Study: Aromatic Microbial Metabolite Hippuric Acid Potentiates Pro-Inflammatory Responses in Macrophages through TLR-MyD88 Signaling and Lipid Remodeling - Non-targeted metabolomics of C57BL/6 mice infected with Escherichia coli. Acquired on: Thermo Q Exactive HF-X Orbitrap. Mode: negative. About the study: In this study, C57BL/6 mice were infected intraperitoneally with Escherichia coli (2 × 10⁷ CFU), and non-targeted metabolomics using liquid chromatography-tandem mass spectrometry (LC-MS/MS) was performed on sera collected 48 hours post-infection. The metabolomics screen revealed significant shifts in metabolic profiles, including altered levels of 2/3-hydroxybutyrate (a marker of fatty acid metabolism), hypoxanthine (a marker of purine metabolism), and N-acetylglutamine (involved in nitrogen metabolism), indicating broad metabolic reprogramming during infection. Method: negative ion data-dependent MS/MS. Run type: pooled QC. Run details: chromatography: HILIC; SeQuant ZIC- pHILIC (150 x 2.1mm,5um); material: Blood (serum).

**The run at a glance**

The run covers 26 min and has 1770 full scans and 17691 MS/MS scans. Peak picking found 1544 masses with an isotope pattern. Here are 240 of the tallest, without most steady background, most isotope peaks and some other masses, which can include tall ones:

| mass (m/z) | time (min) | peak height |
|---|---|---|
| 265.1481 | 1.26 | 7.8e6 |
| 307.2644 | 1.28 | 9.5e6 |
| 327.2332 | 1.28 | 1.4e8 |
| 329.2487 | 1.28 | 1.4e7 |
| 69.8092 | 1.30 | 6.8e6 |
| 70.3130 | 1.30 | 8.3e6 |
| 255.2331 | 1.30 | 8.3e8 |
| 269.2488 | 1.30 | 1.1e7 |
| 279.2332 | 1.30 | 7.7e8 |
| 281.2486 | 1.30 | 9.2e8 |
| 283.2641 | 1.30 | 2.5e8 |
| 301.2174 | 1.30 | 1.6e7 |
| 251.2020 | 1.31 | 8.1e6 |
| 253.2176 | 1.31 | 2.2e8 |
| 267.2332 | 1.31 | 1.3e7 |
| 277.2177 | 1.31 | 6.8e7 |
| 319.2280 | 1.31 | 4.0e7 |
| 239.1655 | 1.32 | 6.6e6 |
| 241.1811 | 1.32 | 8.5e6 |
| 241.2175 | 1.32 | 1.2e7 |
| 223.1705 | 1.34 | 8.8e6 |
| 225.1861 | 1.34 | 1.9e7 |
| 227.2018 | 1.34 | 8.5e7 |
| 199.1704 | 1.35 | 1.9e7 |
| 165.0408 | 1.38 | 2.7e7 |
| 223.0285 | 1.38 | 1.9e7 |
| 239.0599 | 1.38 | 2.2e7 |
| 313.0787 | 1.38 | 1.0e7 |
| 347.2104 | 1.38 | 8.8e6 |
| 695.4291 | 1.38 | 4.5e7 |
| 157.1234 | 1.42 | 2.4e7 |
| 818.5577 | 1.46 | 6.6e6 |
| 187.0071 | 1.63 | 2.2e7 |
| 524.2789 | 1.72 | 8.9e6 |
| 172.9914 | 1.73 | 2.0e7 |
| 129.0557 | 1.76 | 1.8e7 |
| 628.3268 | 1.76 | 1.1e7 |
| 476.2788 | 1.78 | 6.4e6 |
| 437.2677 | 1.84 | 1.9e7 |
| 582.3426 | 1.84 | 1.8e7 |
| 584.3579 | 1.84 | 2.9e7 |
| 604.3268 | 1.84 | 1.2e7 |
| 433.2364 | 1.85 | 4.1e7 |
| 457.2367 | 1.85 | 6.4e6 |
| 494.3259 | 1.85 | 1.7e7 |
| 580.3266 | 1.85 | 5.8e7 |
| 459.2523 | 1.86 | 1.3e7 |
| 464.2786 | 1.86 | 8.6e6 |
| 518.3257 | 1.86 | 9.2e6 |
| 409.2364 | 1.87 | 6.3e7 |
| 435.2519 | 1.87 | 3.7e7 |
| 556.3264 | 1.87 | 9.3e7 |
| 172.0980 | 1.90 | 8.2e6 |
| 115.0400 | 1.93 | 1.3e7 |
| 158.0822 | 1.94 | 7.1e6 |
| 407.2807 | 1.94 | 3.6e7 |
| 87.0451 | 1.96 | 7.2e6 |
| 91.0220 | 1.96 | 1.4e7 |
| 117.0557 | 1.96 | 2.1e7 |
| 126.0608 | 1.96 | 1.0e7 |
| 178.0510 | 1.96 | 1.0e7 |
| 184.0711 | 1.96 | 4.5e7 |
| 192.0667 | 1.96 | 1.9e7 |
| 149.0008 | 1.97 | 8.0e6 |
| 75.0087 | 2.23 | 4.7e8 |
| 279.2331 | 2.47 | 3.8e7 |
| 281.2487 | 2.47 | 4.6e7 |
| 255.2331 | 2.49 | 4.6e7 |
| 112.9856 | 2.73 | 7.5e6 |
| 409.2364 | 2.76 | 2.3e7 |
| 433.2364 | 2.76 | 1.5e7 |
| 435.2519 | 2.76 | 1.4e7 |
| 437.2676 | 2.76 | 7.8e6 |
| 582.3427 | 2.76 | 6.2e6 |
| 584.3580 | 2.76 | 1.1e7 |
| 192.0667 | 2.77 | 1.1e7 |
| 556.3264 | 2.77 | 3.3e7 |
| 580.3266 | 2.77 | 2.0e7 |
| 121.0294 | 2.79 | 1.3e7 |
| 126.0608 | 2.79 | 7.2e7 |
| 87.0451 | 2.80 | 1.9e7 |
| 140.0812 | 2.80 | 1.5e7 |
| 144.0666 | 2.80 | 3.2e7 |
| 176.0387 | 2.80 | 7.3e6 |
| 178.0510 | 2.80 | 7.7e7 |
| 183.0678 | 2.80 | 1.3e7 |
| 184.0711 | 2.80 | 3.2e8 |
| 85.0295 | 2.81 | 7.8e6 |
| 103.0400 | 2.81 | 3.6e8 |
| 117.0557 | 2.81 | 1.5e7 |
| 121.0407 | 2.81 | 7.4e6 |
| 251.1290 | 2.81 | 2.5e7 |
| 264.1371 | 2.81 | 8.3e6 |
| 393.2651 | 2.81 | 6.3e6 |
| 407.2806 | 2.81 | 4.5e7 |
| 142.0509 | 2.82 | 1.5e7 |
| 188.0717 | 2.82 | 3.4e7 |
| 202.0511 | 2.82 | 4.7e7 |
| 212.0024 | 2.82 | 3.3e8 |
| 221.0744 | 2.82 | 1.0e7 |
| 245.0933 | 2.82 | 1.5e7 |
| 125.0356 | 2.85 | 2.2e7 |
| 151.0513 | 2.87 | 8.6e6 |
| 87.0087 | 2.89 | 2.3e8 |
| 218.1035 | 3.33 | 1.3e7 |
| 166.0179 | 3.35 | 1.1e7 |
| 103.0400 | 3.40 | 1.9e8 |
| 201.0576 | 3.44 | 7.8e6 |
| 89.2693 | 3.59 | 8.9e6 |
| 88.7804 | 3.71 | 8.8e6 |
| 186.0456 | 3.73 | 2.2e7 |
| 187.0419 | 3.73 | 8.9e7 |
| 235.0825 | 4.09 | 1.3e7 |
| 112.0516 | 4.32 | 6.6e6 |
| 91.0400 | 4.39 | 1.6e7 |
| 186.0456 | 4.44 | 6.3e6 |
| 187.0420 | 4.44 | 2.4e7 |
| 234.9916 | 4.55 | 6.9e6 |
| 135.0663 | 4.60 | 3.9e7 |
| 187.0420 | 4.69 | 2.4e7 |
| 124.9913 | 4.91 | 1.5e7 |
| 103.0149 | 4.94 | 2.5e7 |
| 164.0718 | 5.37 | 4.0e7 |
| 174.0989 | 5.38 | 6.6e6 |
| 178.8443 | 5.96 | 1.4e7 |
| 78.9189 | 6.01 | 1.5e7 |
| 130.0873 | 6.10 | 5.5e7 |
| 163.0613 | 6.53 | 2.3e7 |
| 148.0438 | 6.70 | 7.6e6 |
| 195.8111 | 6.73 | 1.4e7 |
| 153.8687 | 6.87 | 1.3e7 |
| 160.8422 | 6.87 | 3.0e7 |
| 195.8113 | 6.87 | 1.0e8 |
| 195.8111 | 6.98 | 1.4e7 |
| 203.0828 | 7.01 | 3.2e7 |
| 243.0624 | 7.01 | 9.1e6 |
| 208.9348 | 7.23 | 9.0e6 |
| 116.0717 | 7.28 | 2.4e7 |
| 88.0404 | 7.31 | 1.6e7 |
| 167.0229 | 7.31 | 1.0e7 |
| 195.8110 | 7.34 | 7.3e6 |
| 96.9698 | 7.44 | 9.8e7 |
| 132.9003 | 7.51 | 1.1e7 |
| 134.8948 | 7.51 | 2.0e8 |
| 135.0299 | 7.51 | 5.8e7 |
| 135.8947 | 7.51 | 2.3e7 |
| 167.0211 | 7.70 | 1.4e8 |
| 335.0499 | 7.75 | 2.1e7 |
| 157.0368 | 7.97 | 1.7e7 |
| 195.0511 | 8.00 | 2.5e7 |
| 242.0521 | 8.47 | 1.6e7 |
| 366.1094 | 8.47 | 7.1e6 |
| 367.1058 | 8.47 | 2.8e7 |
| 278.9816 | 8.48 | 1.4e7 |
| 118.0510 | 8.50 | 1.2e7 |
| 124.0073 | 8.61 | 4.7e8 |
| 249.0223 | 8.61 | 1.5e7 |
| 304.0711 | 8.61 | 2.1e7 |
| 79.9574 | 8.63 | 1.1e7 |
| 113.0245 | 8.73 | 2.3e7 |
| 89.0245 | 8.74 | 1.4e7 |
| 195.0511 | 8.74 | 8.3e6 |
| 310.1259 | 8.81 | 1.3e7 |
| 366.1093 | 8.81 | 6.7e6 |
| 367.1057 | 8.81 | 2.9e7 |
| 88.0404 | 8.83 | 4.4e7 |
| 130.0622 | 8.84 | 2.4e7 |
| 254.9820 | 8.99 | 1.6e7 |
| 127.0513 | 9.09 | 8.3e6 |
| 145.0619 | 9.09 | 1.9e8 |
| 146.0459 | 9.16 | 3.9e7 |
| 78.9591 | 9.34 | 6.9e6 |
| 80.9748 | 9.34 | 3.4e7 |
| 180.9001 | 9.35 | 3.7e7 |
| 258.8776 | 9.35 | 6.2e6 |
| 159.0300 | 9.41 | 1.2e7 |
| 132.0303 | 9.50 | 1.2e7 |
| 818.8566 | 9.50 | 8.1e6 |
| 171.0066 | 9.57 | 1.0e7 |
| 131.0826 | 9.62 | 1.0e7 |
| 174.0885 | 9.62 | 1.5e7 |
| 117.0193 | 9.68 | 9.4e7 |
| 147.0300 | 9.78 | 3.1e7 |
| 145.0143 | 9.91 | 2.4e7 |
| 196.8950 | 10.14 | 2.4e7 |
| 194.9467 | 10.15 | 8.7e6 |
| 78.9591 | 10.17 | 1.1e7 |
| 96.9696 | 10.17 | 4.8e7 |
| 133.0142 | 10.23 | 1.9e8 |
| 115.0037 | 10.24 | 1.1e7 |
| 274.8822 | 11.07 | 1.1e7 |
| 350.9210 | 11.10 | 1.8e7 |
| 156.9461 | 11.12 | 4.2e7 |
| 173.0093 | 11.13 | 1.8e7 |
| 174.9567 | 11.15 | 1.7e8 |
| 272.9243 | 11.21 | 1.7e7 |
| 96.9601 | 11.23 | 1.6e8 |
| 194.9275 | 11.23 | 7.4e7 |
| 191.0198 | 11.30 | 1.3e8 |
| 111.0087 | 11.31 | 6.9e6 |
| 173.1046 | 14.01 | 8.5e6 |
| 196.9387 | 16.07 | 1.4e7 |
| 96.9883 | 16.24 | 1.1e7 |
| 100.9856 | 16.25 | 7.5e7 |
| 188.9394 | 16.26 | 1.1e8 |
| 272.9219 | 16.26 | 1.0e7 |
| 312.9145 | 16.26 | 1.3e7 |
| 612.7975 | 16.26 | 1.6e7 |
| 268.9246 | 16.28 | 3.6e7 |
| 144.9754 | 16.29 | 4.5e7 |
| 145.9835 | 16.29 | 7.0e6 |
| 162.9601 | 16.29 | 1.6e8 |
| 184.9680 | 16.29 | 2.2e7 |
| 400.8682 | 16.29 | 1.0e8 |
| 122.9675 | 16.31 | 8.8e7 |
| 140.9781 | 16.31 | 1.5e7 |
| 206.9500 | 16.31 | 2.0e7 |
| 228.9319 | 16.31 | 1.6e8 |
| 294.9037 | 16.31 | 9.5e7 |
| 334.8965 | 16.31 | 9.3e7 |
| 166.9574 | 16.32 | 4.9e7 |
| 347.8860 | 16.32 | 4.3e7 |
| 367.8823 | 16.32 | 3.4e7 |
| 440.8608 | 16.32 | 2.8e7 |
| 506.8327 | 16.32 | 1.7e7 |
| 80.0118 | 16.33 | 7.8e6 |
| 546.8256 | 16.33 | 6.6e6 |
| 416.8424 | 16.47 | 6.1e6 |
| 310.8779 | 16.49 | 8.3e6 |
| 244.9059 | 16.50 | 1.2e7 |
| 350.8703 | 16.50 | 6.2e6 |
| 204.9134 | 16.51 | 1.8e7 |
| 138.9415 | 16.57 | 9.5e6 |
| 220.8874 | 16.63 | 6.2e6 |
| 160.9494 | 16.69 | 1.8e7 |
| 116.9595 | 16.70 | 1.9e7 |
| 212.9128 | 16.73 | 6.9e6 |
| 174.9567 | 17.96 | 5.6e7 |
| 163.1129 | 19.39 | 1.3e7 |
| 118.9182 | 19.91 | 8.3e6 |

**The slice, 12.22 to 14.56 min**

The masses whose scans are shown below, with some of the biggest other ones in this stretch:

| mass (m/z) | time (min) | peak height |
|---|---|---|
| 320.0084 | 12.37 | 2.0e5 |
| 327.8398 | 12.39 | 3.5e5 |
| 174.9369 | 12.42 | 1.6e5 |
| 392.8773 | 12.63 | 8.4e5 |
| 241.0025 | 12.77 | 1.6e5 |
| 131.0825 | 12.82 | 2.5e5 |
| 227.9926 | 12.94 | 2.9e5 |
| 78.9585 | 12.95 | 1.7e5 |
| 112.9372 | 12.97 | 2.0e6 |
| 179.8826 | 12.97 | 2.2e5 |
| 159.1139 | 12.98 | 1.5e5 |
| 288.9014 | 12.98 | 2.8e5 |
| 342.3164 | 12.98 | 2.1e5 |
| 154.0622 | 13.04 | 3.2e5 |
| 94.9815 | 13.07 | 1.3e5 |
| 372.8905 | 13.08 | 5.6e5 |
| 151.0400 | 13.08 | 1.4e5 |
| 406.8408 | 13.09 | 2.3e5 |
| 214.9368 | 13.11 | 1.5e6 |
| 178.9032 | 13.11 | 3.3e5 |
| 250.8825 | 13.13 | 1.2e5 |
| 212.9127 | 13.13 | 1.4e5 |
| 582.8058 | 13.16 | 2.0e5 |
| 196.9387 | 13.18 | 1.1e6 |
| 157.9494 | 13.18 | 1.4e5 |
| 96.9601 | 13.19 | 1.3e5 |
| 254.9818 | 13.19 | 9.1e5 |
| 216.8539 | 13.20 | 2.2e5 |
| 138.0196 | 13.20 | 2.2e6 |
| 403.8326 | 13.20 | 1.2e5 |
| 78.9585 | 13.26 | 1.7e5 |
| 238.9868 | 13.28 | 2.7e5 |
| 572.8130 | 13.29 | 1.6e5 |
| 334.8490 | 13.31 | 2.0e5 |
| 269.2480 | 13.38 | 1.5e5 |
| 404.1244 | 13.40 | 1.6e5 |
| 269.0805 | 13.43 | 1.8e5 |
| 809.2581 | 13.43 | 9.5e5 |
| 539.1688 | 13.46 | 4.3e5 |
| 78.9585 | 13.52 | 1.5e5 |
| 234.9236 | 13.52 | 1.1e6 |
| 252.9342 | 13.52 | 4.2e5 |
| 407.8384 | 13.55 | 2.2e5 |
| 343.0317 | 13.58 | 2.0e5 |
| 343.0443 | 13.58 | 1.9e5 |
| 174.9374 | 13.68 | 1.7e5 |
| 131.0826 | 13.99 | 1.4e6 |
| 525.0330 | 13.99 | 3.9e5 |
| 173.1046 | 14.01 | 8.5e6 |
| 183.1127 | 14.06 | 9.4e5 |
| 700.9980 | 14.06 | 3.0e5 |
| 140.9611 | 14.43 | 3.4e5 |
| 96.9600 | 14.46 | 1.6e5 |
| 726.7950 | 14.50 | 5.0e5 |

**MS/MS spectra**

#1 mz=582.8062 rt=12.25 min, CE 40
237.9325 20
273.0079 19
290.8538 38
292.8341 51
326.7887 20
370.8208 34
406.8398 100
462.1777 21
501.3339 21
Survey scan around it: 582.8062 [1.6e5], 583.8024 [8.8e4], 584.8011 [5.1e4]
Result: Likely inorganic or metal-containing ion.

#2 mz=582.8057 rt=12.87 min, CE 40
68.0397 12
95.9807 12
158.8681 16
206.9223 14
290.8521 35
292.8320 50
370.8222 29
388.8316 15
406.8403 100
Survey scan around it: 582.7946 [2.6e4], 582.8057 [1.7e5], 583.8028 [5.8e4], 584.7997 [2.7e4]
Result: Likely inorganic or metal-containing ion.

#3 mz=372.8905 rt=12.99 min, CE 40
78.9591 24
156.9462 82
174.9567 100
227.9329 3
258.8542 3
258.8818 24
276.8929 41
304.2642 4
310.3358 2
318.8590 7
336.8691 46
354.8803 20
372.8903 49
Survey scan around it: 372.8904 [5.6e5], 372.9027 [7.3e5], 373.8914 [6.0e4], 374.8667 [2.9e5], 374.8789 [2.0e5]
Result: Likely inorganic or metal-containing ion. The spectrum may be mixed.

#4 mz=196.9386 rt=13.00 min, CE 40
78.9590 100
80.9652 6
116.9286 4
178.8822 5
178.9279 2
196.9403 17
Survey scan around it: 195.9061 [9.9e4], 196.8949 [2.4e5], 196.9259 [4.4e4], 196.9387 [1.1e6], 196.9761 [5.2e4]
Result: [M+Na-2H]- of CH6O6P2, probably Medronic acid, O=P(O)(O)CP(=O)(O)O. Class: Organic phosphonic acids and derivatives. This ion alone may not settle the call.
Peak assignments:
196.9403 = CH4NaO6P2- (precursor)
78.9590 = O3P- metaphosphate

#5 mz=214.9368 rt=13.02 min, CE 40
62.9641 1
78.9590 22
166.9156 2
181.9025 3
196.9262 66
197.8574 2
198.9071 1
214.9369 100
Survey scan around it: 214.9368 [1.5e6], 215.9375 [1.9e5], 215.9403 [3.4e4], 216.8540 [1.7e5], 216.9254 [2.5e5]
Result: Likely inorganic or metal-containing ion.

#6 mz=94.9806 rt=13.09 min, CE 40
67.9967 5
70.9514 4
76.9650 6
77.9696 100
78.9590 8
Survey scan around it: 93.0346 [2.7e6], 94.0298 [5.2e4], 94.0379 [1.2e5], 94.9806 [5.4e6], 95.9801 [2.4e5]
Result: Likely inorganic or metal-containing ion.

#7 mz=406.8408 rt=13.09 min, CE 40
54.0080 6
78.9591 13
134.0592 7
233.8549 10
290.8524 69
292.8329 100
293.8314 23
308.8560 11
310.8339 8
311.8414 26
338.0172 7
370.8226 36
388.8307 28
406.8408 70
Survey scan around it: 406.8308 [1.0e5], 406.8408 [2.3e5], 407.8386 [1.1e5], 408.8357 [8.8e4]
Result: Likely inorganic or metal-containing ion.

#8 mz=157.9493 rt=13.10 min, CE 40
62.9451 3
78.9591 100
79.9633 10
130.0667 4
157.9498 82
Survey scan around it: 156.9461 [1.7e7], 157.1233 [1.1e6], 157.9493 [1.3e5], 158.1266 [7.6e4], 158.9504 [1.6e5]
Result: Likely inorganic or metal-containing ion. The spectrum may be mixed.

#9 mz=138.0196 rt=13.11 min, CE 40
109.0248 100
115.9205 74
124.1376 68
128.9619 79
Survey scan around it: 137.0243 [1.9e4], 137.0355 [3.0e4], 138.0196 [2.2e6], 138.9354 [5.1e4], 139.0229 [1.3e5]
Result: Ion formula probably C6H4NO3-. Some main peaks are unassigned, so the spectrum may be mixed.

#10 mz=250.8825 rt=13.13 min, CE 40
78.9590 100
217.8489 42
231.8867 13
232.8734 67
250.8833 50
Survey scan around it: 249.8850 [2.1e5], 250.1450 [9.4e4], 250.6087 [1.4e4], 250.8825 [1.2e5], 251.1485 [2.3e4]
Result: Likely inorganic or metal-containing ion.

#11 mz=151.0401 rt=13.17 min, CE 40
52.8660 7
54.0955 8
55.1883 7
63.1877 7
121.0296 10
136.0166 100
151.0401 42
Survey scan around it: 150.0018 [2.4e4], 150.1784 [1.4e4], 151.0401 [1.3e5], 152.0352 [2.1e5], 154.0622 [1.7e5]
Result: Ion C8H7O3-, likely [M-H]- of C8H8O3; structure open.
Chance of each structure for C8H8O3 [M-H]-:
Methyl salicylate, COC(=O)c1ccccc1O (11%)
Vanillin, COc1cc(C=O)ccc1O (9%)
2-hydroxy-4-methoxybenzaldehyde, COc1ccc(C=O)c(O)c1 (4%)
none of these (76%)
Peak assignments:
151.0401 = C8H7O3- (precursor)
136.0166 = C7H4O3-•
121.0296 = C7H5O2- loss of CH2O

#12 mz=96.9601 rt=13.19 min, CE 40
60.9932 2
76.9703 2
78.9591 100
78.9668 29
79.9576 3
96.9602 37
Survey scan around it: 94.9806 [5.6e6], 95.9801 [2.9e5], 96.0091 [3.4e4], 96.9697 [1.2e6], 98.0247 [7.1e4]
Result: Likely inorganic or metal-containing ion. The spectrum may be mixed.

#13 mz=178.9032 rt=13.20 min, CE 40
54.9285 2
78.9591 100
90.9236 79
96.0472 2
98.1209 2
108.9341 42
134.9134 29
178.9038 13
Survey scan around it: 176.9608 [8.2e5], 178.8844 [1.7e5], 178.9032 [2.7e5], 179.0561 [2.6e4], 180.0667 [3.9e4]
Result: Likely inorganic or metal-containing ion.

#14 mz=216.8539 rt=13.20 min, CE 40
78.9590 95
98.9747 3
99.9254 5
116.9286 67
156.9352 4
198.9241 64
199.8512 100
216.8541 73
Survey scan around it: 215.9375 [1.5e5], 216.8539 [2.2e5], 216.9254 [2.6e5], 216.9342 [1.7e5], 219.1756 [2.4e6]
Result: Likely inorganic or metal-containing ion. The spectrum may be mixed.

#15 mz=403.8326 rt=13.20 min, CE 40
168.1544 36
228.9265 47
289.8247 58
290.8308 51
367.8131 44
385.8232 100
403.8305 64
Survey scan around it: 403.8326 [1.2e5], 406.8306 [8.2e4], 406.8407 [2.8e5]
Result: Likely inorganic or metal-containing ion.

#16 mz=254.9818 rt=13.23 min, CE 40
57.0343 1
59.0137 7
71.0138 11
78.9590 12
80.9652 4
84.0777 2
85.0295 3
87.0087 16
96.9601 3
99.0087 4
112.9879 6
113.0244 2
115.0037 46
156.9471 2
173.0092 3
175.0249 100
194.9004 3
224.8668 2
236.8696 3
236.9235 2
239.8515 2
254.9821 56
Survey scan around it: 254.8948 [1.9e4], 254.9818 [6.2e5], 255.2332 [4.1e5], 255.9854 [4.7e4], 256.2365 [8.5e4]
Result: Ion C6H7O9S-, likely [M-H]- of C6H8O9S; structure open.
Chance of each structure for C6H8O9S [M-H]-:
ascorbic acid 2-sulfate, O=C1OC(C(O)CO)C(O)=C1OS(=O)(=O)O (11%)
none of these (89%)
Peak assignments:
254.9821 = C6H7O9S- (precursor)
175.0249 = C6H7O6- loss of SO3
115.0037 = C4H3O4-
112.9879 = C4HO4-
99.0087 = C4H3O3-
87.0087 = C3H3O3-
71.0138 = C3H3O2-
59.0137 = C2H3O2-

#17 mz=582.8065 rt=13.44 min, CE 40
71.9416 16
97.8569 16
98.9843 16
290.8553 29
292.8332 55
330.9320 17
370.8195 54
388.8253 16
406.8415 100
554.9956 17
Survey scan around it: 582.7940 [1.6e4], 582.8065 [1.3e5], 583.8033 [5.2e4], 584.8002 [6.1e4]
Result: Likely inorganic or metal-containing ion.

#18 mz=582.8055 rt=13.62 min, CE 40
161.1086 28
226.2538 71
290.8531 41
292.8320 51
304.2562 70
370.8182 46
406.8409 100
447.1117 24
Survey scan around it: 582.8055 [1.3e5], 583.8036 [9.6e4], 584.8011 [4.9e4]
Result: Likely inorganic or metal-containing ion.

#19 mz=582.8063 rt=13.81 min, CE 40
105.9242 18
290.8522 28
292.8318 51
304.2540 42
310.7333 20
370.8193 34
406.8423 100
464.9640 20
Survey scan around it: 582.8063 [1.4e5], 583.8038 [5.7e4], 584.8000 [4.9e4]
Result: Likely inorganic or metal-containing ion.

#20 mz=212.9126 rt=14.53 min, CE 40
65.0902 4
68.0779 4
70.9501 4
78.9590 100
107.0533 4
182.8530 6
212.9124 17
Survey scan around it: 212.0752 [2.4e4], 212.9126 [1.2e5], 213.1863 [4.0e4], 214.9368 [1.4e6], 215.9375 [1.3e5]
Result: Likely inorganic or metal-containing ion.

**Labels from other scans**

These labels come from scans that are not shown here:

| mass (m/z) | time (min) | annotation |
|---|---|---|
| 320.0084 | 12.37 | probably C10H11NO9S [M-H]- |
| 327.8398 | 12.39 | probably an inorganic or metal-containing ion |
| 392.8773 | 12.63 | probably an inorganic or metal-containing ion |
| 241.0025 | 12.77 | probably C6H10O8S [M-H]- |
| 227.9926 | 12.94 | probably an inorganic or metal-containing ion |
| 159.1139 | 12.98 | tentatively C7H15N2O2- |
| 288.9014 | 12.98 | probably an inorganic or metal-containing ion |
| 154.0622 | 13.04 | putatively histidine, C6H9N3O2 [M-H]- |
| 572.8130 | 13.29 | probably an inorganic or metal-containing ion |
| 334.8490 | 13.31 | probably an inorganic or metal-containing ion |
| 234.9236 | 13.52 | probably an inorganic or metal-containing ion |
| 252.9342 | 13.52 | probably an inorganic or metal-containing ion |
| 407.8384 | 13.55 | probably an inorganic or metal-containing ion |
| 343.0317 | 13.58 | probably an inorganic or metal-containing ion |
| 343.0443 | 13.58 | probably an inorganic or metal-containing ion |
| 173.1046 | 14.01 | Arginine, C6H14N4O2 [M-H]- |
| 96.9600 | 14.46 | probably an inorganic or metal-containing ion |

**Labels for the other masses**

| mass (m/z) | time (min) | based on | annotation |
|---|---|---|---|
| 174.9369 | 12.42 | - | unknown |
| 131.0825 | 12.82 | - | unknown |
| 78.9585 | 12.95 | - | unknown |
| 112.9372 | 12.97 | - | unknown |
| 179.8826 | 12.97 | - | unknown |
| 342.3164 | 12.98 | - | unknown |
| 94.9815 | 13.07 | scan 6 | probably an inorganic or metal-containing ion |
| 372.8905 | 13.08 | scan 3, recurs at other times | probably an inorganic or metal-containing ion (perhaps background, or a peak's tail) |
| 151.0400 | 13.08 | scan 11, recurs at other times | probably C8H8O3 [M-H]- (perhaps background, or a peak's tail) |
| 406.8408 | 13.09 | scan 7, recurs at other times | probably an inorganic or metal-containing ion (perhaps background, or a peak's tail) |
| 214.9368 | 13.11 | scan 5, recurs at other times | probably an inorganic or metal-containing ion (perhaps background, or a peak's tail) |
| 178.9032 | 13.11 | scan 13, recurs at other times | probably an inorganic or metal-containing ion (perhaps background, or a peak's tail) |
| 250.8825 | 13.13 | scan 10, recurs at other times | probably an inorganic or metal-containing ion (perhaps background, or a peak's tail) |
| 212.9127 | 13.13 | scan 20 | probably an inorganic or metal-containing ion |
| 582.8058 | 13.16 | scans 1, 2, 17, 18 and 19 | probably an inorganic or metal-containing ion |
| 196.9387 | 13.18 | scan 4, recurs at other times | likely Medronic acid, CH6O6P2 [M+Na-2H]- (perhaps background, or a peak's tail) |
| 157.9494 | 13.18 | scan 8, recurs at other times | probably an inorganic or metal-containing ion (perhaps background, or a peak's tail) |
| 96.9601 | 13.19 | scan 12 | probably an inorganic or metal-containing ion |
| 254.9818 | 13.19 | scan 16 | probably C6H8O9S [M-H]- |
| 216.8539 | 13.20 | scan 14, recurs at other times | probably an inorganic or metal-containing ion (perhaps background, or a peak's tail) |
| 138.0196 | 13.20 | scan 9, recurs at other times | tentatively C6H4NO3- (the spectrum may be mixed) (perhaps background, or a peak's tail) |
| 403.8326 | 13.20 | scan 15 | probably an inorganic or metal-containing ion |
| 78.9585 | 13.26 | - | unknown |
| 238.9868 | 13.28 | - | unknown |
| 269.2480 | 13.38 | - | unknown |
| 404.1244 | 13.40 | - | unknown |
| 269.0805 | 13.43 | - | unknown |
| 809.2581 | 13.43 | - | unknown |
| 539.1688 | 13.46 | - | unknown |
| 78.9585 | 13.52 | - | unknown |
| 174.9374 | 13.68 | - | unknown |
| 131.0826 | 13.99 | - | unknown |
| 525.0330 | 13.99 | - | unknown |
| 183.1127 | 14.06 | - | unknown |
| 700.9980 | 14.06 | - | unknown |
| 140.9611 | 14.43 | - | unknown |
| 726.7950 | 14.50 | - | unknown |